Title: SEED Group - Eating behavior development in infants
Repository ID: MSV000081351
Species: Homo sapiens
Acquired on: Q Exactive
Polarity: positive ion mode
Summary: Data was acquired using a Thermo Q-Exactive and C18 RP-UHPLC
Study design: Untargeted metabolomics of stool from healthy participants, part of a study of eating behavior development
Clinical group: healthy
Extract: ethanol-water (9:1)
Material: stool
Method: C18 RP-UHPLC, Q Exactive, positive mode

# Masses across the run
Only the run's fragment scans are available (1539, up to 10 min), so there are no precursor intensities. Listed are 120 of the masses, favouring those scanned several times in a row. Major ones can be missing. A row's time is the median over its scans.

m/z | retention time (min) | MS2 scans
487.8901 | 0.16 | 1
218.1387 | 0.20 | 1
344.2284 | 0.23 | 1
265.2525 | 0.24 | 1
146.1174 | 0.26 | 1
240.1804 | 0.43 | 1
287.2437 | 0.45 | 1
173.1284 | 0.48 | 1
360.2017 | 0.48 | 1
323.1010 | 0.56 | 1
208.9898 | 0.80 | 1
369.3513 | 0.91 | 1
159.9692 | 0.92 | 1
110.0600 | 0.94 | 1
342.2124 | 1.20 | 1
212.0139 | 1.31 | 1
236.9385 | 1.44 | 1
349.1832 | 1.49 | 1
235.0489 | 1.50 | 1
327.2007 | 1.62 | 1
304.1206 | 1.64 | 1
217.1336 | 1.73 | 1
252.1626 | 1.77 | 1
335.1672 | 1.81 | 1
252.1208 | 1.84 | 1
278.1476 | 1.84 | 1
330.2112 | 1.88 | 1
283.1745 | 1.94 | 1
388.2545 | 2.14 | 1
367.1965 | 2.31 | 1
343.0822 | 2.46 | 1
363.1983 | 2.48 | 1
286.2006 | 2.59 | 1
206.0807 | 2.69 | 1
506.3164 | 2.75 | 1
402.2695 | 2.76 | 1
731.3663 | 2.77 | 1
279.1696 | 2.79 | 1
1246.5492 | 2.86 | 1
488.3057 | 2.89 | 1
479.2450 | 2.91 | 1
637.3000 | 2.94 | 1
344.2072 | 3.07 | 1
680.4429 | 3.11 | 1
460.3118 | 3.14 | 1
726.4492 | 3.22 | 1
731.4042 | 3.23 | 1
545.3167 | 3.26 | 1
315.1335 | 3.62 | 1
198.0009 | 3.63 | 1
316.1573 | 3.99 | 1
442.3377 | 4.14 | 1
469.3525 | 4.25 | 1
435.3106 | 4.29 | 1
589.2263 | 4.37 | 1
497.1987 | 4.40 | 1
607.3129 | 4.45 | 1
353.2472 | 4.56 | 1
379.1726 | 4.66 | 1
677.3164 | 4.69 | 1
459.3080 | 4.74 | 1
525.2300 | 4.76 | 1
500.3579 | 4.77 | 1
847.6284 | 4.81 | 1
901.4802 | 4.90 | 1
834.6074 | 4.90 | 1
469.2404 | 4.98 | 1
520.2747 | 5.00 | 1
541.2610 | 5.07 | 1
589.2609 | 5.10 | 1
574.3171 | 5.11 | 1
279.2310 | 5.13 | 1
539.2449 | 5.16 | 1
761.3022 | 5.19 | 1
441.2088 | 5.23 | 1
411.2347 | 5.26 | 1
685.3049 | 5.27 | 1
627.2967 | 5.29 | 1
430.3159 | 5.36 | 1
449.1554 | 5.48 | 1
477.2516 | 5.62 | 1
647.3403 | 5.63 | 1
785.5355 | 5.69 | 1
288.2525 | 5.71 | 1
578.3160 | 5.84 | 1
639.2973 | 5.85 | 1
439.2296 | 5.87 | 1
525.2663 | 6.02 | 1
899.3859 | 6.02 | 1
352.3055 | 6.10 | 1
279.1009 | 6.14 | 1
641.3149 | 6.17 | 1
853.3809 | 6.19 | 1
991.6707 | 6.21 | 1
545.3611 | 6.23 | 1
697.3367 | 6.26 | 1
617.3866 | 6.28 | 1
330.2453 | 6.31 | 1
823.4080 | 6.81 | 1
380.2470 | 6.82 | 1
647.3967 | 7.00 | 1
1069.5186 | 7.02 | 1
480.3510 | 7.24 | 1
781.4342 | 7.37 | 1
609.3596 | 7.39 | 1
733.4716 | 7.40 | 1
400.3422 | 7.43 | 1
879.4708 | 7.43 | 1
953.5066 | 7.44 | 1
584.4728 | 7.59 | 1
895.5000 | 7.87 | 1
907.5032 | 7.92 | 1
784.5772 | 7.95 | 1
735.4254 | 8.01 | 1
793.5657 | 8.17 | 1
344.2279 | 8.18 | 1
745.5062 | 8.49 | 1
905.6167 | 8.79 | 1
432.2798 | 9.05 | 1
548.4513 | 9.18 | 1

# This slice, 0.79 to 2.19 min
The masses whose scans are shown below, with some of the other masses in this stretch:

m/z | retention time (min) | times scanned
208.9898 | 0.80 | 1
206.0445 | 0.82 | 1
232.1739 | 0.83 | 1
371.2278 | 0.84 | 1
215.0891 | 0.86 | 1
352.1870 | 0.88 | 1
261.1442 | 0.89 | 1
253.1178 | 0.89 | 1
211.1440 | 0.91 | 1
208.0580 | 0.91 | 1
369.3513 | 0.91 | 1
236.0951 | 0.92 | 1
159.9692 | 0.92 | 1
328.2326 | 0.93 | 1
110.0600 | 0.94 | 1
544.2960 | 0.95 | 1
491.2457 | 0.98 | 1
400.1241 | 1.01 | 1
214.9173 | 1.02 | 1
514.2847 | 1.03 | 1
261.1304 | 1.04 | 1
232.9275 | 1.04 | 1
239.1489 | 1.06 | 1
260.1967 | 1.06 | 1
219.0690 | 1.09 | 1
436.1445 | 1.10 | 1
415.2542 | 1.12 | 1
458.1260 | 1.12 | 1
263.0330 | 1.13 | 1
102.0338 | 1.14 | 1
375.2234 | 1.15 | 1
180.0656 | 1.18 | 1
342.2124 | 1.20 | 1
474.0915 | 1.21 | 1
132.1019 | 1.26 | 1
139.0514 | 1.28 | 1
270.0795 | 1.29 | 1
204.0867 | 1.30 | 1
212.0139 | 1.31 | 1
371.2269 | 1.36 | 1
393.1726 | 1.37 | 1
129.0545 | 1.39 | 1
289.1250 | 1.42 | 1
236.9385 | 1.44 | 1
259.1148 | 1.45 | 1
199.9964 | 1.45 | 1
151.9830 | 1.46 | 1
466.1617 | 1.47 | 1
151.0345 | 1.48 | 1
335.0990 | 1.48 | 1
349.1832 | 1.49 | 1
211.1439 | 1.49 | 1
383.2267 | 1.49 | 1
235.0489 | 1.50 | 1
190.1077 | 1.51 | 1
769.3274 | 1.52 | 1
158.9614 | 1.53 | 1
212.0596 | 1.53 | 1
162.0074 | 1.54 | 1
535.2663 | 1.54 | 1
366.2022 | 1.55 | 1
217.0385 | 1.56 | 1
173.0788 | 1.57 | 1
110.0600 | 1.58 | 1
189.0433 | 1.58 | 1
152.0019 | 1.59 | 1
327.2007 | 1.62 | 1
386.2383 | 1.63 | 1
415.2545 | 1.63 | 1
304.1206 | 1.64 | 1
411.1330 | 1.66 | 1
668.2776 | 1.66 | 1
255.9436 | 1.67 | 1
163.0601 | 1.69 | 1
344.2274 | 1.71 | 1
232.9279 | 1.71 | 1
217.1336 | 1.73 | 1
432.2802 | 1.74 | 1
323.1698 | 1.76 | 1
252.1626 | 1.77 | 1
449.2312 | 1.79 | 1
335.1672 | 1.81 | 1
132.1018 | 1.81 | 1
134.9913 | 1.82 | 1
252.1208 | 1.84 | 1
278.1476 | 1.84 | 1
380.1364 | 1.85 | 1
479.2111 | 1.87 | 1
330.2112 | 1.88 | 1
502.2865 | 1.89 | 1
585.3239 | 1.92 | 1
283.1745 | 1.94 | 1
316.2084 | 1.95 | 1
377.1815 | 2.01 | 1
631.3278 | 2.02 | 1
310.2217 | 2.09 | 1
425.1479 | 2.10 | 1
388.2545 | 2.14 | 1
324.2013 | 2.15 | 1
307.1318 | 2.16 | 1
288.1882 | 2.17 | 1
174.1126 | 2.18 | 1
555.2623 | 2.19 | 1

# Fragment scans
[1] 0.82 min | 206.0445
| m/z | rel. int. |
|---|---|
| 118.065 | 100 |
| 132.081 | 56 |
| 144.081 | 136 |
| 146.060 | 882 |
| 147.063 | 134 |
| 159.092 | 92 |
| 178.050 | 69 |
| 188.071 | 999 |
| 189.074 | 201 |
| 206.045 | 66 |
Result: Best ion formula, uncertain: C10H8NO4+. Some main peaks are unassigned, so the spectrum may be mixed.

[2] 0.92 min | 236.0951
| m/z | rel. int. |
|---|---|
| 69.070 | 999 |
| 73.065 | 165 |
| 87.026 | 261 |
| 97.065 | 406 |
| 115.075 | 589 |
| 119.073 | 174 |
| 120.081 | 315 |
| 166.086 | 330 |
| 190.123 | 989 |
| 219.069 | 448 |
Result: C9H18NO4S+; most likely C9H17NO4S as [M+H]+. No structure assigned. (p = 0.97).
Peak formulas, by exact mass:
- 69.070 = C5H9+
- 73.065 = C4H9O+
- 87.026 = C4H7S+
- 97.065 = C6H9O+
- 115.075 = C6H11O2+
- 119.073 = C8H9N+•
- 120.081 = C8H10N+
- 166.086 = C9H12NO2+
- 219.069 = C9H15O4S+
Candidates for C9H17NO4S [M+H]+, with the chance of each:
- 0.41 6-(2-amino-2-carboxyethyl)sulfanylhexanoic acid, NC(CSCCCCCC(=O)O)C(=O)O
- 0.03 CCCC(CC(=O)O)SCC(N)C(=O)O (in silico)
- 0.56 other

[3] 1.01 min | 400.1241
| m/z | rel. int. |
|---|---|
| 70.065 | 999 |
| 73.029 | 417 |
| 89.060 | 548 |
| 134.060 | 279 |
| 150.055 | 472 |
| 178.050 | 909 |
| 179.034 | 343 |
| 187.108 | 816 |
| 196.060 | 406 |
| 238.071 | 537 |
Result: Ion formula C17H22NO10+; adduct and structure open. (p = 1.00).
Peak formulas, by exact mass:
- 70.065 = C4H8N+
- 73.029 = C3H5O2+
- 89.060 = C4H9O2+
- 134.060 = C8H8NO+
- 150.055 = C8H8NO2+
- 178.050 = C9H8NO3+
- 179.034 = C9H7O4+
- 196.060 = C9H10NO4+
- 238.071 = C11H12NO5+
Candidates, with the chance of each:
- 0.13 CC(=O)OCC(OC(C)=O)C(OC(C)=O)C1OC(C(=O)O)=CC2OC(C)=NC21 as [M+H]+
- 0.13 CC(=O)NC1C(O)C=C(C(=O)O)OC1C(OC(C)=O)C(COC(C)=O)OC(C)=O as [M+H-H2O]+
- 0.74 other

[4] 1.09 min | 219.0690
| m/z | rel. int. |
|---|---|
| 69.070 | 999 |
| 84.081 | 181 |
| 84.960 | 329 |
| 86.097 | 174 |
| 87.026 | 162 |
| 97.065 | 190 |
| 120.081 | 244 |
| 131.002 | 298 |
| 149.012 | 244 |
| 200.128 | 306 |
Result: Neutral losses: C5H8O4 to 87.026. Small ions: 97.065 C6H9O+, 69.070 C5H9+. No confident formula. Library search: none.

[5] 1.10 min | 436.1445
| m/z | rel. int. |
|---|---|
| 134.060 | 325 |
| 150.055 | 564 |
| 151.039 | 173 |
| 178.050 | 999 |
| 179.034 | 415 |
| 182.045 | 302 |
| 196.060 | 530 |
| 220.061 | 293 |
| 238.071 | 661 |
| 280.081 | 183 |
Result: Ion formula C17H26NO12+; adduct and structure open. (p = 1.00).
Peak formulas, by exact mass:
- 134.060 = C8H8NO+
- 150.055 = C8H8NO2+
- 151.039 = C8H7O3+
- 178.050 = C9H8NO3+
- 179.034 = C9H7O4+
- 182.045 = C8H8NO4+
- 196.060 = C9H10NO4+
- 220.061 = C11H10NO4+
- 238.071 = C11H12NO5+

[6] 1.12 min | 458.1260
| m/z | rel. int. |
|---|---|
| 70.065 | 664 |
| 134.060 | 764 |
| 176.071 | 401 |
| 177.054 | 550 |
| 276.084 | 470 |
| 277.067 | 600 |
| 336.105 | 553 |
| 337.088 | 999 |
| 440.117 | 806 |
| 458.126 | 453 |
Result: C17H25NNaO12+; most likely C17H25NO12 as [M+Na]+. No structure assigned. Another ion of the same compound would help confirm this. (p = 0.92).
Peak formulas, by exact mass:
- 70.065 = C4H8N+
- 134.060 = C8H8NO+
- 176.071 = C10H10NO2+
- 177.054 = C10H9O3+
- 276.084 = C12H15NNaO5+
- 277.067 = C12H14NaO6+
- 336.105 = C14H19NNaO7+
- 337.088 = C14H18NaO8+
- 440.117 = C17H23NNaO11+
- 458.126 = C17H25NNaO12+ (precursor)

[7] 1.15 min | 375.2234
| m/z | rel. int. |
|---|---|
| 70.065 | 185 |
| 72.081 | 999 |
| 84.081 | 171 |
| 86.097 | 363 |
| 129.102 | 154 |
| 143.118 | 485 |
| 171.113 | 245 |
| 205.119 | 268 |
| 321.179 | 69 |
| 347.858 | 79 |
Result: Ion formula C16H31N4O6+; adduct and structure open. (p = 0.90).
Peak formulas, by exact mass:
- 70.065 = C4H8N+
- 72.081 = C4H10N+
- 84.081 = C5H10N+
- 86.097 = C5H12N+
- 129.102 = C6H13N2O+
- 143.118 = C7H15N2O+
- 171.113 = C8H15N2O2+
- 205.119 = C8H17N2O4+

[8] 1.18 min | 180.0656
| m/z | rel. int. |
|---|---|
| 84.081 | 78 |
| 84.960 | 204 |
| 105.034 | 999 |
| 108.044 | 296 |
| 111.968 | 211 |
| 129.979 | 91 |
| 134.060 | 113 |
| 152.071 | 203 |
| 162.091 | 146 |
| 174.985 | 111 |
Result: C9H10NO3+; most likely C9H9NO3 as [M+H]+. No structure assigned. (p = 0.96).
Peak formulas, by exact mass:
- 105.034 = C7H5O+
- 108.044 = C6H6NO+
- 134.060 = C8H8NO+
- 152.071 = C8H10NO2+
Candidates for C9H9NO3 [M+H]+, with the chance of each:
- 0.35 Hippuric acid, O=C(O)CNC(=O)c1ccccc1
- 0.65 other

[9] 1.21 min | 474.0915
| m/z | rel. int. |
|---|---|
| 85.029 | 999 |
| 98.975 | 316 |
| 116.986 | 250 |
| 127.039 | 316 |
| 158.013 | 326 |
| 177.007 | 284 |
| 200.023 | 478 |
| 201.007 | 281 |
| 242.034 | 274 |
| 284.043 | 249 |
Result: Small ions: 127.039 C6H7O3+, 85.029 C4H5O2+. No confident formula. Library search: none.

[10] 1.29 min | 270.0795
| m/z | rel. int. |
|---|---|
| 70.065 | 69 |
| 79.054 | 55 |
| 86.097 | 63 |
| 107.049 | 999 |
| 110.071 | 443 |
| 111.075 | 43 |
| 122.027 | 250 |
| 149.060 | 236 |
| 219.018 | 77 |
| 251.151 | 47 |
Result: C12H16NO4S+; most likely C12H15NO4S as [M+H]+. No structure assigned. (p = 0.93). Class: Carboxylic acids and derivatives.
Peak formulas, by exact mass:
- 70.065 = C4H8N+
- 79.054 = C6H7+
- 86.097 = C5H12N+
- 107.049 = C7H7O+
- 122.027 = C3H8NO2S+
- 149.060 = C9H9O2+
Candidates for C12H15NO4S [M+H]+, with the chance of each:
- 0.21 NC(CSC(CC(=O)O)c1ccccc1)C(=O)O (in silico)
- 0.79 other

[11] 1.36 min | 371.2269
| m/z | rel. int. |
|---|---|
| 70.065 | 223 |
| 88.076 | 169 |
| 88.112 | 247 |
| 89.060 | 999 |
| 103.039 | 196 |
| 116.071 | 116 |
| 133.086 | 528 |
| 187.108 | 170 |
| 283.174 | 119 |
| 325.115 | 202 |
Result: Small ions: 116.071 C5H10NO2+, 103.039 C4H7O3+, 89.060 C4H9O2+, 88.112 C5H14N+, 88.076 C4H10NO+, 70.065 C4H8N+. Often a marker: 89.060 (polyethylene glycol unit), 70.065 (proline immonium); isomers are possible. No confident formula. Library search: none.

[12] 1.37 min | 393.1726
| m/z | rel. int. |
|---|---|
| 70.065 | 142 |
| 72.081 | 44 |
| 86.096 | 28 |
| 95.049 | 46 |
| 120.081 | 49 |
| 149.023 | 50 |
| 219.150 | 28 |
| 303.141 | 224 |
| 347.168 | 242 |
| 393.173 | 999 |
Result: Best ion formula, uncertain: C19H23F2N4O3+. A better scan would help confirm this. (p = 0.72).
Peak formulas, by exact mass:
- 70.065 = C4H8N+
- 72.081 = C4H10N+
- 86.096 = C5H12N+
- 120.081 = C8H10N+
- 149.023 = C8H5O3+
- 303.141 = C16H17F2N4+
- 347.168 = C18H21F2N4O+
- 393.173 = C19H23F2N4O3+ (precursor)

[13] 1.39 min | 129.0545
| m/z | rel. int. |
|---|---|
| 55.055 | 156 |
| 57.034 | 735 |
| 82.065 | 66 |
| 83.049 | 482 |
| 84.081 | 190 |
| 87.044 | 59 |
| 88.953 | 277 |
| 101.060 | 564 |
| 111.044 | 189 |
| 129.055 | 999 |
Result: Neutral losses: H2O to 111.044, CO to 101.060, CH2O2 to 83.049, C2H2O3 to 55.055. Small ions: 111.044 C6H7O2+, 101.060 C5H9O2+, 87.044 C4H7O2+, 83.049 C5H7O+, 57.034 C3H5O+, 55.055 C4H7+. No confident formula. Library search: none.

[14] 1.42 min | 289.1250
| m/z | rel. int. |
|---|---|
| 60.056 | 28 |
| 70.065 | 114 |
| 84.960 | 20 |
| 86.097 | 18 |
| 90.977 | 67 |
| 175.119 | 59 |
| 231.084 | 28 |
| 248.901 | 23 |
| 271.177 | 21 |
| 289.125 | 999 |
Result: Small ions: 86.097 C5H12N+, 70.065 C4H8N+. Often a marker: 86.097 (leucine or isoleucine immonium), 70.065 (proline immonium); isomers are possible. No confident formula. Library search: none.

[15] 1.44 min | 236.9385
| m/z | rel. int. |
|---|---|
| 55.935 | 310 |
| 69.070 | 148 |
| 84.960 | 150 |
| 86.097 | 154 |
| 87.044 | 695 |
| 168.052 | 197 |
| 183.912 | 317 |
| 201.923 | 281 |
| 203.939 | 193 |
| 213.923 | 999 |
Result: Likely inorganic or metal-containing ion. (p = 0.80)

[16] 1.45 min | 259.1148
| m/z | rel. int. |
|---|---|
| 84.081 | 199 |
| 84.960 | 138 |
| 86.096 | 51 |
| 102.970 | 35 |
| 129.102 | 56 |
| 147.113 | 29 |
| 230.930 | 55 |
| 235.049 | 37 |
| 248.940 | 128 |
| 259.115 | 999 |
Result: Small ions: 147.113 C6H15N2O2+, 129.102 C6H13N2O+, 86.096 C5H12N+, 84.081 C5H10N+. Often a marker: 86.096 (leucine or isoleucine immonium), 84.081 (lysine or pipecolate immonium); isomers are possible. No confident formula. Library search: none.

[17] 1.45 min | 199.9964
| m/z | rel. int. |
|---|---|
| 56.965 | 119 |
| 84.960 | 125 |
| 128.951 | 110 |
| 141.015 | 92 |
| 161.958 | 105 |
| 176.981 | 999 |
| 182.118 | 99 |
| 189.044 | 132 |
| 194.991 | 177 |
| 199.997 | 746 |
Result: Reads as iron adduct ion (FeC2H9N4O2Na+). A better scan would help confirm this. (p = 0.92)

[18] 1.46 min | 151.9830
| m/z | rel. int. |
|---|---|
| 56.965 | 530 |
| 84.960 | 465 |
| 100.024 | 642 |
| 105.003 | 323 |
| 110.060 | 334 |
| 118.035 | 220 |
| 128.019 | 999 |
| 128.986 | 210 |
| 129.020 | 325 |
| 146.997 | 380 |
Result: No confident formula. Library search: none.

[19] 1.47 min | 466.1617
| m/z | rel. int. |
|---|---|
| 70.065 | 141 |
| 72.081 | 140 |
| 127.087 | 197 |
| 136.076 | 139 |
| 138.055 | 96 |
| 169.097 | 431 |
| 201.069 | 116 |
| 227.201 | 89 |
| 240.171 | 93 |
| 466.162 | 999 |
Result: Small ions: 169.097 C8H13N2O2+, 138.055 C7H8NO2+, 136.076 C8H10NO+, 127.087 C6H11N2O+, 72.081 C4H10N+, 70.065 C4H8N+. Often a marker: 136.076 (tyrosine immonium), 70.065 (proline immonium); isomers are possible. Tentative formulas, best first: C19H29N3NaO7S+, score 0.44; C25H28N3O2S2+, score 0.34. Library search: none.

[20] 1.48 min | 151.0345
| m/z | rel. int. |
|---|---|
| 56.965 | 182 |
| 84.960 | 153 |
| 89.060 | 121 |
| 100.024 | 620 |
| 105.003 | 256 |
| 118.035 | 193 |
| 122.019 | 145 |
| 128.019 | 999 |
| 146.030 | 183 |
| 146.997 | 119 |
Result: Reads as magnesium adduct ion (MgC5H7N2O2+). A better scan would help confirm this. (p = 0.68)

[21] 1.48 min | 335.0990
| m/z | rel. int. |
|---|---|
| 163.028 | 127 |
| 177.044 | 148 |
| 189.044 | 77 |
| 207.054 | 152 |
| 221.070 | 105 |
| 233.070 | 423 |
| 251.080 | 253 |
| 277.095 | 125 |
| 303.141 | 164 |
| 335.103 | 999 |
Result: Likely metal adduct ion. (p = 0.61)

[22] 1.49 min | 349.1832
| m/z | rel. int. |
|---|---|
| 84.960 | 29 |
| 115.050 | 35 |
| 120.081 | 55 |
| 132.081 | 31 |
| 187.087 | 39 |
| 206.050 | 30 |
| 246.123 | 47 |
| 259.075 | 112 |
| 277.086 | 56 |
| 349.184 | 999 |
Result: Small ions: 132.081 C9H10N+, 120.081 C8H10N+, 115.050 C4H7N2O2+. Often a marker: 120.081 (phenylalanine immonium); isomers are possible. No confident formula. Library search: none.

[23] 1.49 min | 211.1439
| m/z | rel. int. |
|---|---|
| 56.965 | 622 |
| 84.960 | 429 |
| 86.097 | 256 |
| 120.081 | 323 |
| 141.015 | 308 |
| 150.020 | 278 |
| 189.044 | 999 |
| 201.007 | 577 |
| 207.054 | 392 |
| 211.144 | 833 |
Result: C11H19N2O2+; most likely C11H15NO2 as [M+NH4]+. No structure assigned. Some main peaks are unassigned, so the spectrum may be mixed.

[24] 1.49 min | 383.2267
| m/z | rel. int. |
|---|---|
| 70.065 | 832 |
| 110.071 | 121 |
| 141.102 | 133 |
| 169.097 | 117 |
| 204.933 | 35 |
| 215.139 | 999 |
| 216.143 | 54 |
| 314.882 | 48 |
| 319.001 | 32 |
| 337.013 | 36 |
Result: C18H31N4O5+; most likely C18H30N4O5 as [M+H]+. No structure assigned. (p = 0.99).
Peak formulas, by exact mass:
- 70.065 = C4H8N+
- 110.071 = C5H8N3+
- 141.102 = C7H13N2O+
- 169.097 = C8H13N2O2+
- 215.139 = C10H19N2O3+
Candidates for C18H30N4O5 [M+H]+, with the chance of each:
- 0.21 CC(NC(=O)C1CCCN1)C(=O)N1CCCC1C(=O)NC(C(=O)O)C(C)C (in silico)
- 0.79 other

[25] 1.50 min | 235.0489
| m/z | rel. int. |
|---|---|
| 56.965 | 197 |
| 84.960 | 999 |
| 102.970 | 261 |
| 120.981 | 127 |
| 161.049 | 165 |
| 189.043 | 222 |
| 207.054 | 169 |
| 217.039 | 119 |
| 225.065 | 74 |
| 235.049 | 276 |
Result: Reads as calcium adduct ion (CaC7H15O6+). (p = 0.77)

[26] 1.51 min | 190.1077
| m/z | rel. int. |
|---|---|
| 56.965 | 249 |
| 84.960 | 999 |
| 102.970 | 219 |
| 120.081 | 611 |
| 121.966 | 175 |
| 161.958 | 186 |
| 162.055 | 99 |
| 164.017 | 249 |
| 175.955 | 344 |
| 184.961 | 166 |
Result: Best ion formula, uncertain: C8H16NO4+. A better scan would help confirm this. Some main peaks are unassigned, so the spectrum may be mixed.

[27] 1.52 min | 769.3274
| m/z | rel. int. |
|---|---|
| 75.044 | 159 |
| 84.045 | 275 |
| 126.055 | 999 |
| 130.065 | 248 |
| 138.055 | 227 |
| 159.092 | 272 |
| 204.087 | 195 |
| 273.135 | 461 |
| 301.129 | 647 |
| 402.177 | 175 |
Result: Best ion formula, uncertain: C33H49N6O15+. (p = 0.59).
Peak formulas, by exact mass:
- 75.044 = C3H7O2+
- 84.045 = C4H6NO+
- 126.055 = C6H8NO2+
- 130.065 = C9H8N+
- 138.055 = C7H8NO2+
- 159.092 = C10H11N2+
- 204.087 = C8H14NO5+
- 273.135 = C14H17N4O2+

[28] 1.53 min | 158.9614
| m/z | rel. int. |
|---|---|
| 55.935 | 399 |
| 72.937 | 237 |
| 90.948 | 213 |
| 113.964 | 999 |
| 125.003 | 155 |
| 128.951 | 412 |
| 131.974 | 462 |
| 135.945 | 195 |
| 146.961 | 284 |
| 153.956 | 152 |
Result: Likely salt cluster ion. (p = 0.80)

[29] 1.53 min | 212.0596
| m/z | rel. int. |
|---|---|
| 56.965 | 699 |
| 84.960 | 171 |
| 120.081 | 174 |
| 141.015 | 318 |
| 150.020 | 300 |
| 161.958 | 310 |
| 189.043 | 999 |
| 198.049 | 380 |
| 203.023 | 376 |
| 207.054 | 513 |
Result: Small ions: 120.081 C8H10N+. Often a marker: 120.081 (phenylalanine immonium); isomers are possible. No confident formula. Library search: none.

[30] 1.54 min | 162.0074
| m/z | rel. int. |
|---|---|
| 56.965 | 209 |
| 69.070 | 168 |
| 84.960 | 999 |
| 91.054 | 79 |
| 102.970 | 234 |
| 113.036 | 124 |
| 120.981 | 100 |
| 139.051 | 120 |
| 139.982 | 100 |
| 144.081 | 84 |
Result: Likely metal adduct ion. (p = 0.64)

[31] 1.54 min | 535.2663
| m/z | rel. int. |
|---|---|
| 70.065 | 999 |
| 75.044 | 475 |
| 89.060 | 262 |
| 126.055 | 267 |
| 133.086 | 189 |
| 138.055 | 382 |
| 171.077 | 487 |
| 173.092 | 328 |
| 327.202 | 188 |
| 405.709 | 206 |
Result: Small ions: 173.092 C7H13N2O3+, 171.077 C7H11N2O3+, 138.055 C7H8NO2+, 126.055 C6H8NO2+, 89.060 C4H9O2+, 75.044 C3H7O2+, 70.065 C4H8N+. Often a marker: 89.060 (polyethylene glycol unit), 70.065 (proline immonium); isomers are possible. No confident formula. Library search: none.

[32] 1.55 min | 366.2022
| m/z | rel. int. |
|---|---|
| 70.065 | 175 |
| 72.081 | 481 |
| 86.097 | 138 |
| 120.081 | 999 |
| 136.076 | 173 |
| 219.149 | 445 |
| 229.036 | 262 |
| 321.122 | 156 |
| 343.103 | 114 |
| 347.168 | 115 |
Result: Tentatively Thr-Phe-Val, CC(C)C(NC(=O)C(Cc1ccccc1)NC(=O)C(N)C(C)O)C(=O)O or a related isomer (C18H27N3O5, [M+H]+). (p = 0.51).
Peak formulas, by exact mass:
- 70.065 = C4H8N+
- 72.081 = C4H10N+
- 86.097 = C5H12N+
- 120.081 = C8H10N+
- 136.076 = C8H10NO+
- 219.149 = C13H19N2O+

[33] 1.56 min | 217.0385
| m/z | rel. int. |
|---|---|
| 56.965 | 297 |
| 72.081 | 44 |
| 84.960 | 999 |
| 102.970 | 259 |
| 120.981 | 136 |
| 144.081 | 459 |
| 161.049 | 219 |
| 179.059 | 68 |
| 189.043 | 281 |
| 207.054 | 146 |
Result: Reads as calcium adduct ion (CaC7H13O5+). (p = 0.66)

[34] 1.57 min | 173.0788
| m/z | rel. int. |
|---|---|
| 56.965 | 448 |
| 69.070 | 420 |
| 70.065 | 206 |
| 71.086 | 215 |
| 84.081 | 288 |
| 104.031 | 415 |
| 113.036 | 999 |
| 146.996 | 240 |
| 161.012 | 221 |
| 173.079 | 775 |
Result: Small ions: 71.086 C5H11+, 70.065 C4H8N+. Often a marker: 70.065 (proline immonium); isomers are possible. No confident formula. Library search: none.

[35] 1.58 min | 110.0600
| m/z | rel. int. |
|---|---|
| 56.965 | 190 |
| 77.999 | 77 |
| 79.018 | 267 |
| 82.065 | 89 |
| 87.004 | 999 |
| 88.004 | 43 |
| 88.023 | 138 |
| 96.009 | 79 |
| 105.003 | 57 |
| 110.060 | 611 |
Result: Best ion formula, uncertain: C6H8NO+. Possibly formed in the source. Some main peaks are unassigned, so the spectrum may be mixed.

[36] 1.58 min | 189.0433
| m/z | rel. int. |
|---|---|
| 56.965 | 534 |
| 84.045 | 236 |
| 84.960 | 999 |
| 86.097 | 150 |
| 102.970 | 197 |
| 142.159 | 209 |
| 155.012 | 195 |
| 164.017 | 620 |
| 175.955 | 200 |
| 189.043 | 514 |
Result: Reads as calcium adduct ion (CaC6H13O4+). (p = 0.57)

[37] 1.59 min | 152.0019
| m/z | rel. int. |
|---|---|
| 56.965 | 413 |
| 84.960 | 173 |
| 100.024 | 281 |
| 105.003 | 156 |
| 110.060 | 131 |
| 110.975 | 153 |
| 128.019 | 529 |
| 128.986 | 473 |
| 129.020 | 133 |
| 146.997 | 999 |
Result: Likely metal adduct ion. (p = 0.70)

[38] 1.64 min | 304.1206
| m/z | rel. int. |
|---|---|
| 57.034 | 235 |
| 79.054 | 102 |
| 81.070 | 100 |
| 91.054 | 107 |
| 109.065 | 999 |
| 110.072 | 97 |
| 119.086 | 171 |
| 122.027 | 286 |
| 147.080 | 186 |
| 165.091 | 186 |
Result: C13H22NO5S+; most likely C13H21NO5S as [M+H]+. No structure assigned. (p = 0.97).
Peak formulas, by exact mass:
- 57.034 = C3H5O+
- 79.054 = C6H7+
- 81.070 = C6H9+
- 91.054 = C7H7+
- 109.065 = C7H9O+
- 119.086 = C9H11+
- 122.027 = C3H8NO2S+
- 147.080 = C10H11O+
- 165.091 = C10H13O2+

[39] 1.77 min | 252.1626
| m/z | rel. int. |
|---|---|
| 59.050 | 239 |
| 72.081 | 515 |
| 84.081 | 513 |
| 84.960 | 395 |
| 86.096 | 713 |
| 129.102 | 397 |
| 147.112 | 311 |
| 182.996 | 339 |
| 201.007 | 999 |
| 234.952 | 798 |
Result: Small ions: 86.096 C5H12N+, 72.081 C4H10N+, 59.050 C3H7O+. Often a marker: 86.096 (leucine or isoleucine immonium); isomers are possible. No confident formula. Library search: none.

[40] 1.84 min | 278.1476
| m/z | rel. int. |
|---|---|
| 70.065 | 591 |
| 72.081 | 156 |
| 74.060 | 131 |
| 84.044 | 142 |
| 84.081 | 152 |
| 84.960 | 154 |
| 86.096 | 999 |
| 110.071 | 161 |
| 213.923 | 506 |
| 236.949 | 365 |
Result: Best ion formula, uncertain: C12H21N3NaO3+. Another ion of the same compound would help confirm this. (p = 0.81).
Peak formulas, by exact mass:
- 70.065 = C4H8N+
- 72.081 = C4H10N+
- 74.060 = C3H8NO+
- 84.044 = C4H6NO+
- 84.081 = C5H10N+
- 86.096 = C5H12N+
- 110.071 = C5H8N3+

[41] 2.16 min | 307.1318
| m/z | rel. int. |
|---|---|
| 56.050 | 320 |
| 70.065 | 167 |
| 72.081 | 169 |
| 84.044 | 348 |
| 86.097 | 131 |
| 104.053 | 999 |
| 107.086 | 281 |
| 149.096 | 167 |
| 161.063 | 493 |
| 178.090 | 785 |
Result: Best ion formula, uncertain: C12H23N2O5S+. (p = 0.60).
Peak formulas, by exact mass:
- 56.050 = C3H6N+
- 70.065 = C4H8N+
- 72.081 = C4H10N+
- 84.044 = C4H6NO+
- 86.097 = C5H12N+
- 104.053 = C4H10NS+
- 107.086 = C8H11+
- 149.096 = C10H13O+
- 161.063 = C7H13O2S+
- 178.090 = C7H16NO2S+

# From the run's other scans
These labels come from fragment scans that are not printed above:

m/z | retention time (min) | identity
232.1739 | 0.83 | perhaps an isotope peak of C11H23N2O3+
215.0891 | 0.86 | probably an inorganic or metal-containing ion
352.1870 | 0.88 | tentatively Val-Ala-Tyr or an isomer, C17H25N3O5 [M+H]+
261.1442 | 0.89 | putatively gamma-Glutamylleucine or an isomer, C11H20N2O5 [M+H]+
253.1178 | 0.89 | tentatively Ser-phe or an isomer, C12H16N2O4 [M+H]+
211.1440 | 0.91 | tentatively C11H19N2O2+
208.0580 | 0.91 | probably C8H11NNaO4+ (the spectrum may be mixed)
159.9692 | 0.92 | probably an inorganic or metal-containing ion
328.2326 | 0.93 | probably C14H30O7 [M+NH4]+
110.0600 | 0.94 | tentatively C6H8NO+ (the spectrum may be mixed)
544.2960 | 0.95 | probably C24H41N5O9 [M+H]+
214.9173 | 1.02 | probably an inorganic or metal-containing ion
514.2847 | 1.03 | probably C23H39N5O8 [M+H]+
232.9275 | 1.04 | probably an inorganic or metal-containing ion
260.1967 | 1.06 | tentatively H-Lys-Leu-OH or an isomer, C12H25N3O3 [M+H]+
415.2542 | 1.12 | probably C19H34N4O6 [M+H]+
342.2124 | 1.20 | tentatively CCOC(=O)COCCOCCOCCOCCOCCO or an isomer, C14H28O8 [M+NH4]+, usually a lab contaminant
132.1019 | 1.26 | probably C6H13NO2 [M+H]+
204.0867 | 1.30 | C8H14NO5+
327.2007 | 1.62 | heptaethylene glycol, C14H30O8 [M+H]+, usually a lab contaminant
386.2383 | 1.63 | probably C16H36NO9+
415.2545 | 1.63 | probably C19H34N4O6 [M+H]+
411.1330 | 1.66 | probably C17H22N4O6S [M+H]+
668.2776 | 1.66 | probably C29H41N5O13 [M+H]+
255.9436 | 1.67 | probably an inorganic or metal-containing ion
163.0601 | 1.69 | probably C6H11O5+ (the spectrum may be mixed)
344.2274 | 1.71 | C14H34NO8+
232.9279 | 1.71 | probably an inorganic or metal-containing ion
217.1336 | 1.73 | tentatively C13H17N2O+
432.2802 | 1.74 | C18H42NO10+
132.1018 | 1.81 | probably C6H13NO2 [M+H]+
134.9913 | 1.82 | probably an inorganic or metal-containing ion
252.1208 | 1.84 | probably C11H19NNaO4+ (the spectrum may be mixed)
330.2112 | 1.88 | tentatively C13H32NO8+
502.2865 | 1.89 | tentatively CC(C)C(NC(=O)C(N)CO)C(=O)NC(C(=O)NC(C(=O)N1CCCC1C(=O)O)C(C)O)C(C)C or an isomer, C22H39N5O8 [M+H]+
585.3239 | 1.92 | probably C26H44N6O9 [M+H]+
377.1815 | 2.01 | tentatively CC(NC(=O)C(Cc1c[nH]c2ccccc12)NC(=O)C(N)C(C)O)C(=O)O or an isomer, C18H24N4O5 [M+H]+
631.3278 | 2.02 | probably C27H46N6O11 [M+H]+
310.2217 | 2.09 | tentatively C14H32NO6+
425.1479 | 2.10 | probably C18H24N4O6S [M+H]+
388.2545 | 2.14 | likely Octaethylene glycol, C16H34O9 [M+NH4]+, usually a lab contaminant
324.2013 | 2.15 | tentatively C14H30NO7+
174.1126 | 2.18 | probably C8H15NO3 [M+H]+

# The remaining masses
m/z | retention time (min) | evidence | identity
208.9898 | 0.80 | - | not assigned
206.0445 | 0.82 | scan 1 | tentatively C10H8NO4+ (the spectrum may be mixed)
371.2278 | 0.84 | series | probably a PEG-type polymer or detergent, in a series 44.026 Da apart in neutral mass
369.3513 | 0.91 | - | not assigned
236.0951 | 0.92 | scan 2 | probably C9H17NO4S [M+H]+
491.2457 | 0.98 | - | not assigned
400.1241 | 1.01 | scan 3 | C17H22NO10+
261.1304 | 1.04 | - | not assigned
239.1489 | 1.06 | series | probably a PEG-type polymer or detergent, in a series 44.026 Da apart in neutral mass
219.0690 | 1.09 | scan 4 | not assigned
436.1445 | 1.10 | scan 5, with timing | probably [M+H]+ of the molecule that gives 458.1260 (C17H25NO12)
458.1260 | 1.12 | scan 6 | probably C17H25NO12 [M+Na]+
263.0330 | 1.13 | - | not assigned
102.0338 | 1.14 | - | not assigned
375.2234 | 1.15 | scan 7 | C16H31N4O6+
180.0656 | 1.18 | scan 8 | probably C9H9NO3 [M+H]+
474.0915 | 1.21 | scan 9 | not assigned
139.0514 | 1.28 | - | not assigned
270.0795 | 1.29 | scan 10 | probably C12H15NO4S [M+H]+
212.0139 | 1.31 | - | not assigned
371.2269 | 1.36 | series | probably a PEG-type polymer or detergent, in a series 44.026 Da apart in neutral mass
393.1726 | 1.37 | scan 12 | tentatively C19H23F2N4O3+
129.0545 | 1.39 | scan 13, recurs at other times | not assigned (perhaps background, or a peak's tail)
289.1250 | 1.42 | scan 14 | not assigned
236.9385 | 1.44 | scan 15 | probably an inorganic or metal-containing ion
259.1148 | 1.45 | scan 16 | not assigned
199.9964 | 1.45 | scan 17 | probably an iron adduct ion
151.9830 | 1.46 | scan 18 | not assigned
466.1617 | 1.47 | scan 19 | not assigned
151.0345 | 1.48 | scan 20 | probably a magnesium adduct ion
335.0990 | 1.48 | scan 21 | probably a metal adduct ion
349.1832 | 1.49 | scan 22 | not assigned
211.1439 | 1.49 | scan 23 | probably C11H15NO2 [M+NH4]+ (the spectrum may be mixed)
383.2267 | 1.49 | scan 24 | probably C18H30N4O5 [M+H]+
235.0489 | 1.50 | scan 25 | probably a calcium adduct ion
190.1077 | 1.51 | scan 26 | tentatively C8H16NO4+ (the spectrum may be mixed)
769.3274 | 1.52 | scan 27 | tentatively C33H49N6O15+
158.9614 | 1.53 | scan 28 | probably a salt cluster ion
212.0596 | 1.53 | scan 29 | not assigned
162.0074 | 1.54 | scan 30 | probably a metal adduct ion
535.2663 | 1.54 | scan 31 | not assigned
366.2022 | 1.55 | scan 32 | tentatively Thr-Phe-Val or an isomer, C18H27N3O5 [M+H]+
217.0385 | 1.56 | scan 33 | probably a calcium adduct ion
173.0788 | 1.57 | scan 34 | not assigned
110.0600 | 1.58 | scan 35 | tentatively C6H8NO+ (the spectrum may be mixed)
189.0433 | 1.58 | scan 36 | probably a calcium adduct ion
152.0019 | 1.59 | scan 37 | probably a metal adduct ion
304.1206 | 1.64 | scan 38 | probably C13H21NO5S [M+H]+
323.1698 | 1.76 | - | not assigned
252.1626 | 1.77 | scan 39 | not assigned
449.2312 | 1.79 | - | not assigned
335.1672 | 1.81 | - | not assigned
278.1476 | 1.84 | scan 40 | tentatively C12H21N3NaO3+
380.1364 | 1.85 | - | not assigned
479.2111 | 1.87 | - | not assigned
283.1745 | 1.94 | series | probably a PEG-type polymer or detergent, in a series 44.026 Da apart in neutral mass
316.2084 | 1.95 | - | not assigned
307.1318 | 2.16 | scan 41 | tentatively C12H23N2O5S+
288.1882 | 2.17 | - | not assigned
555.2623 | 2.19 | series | probably a PEG-type polymer or detergent, in a series 44.026 Da apart in neutral mass

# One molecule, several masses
- At 1.12 min, 2 masses probably come from one molecule, C17H25NO12: 458.1260 [M+Na]+ and 436.1445 [M+H]+.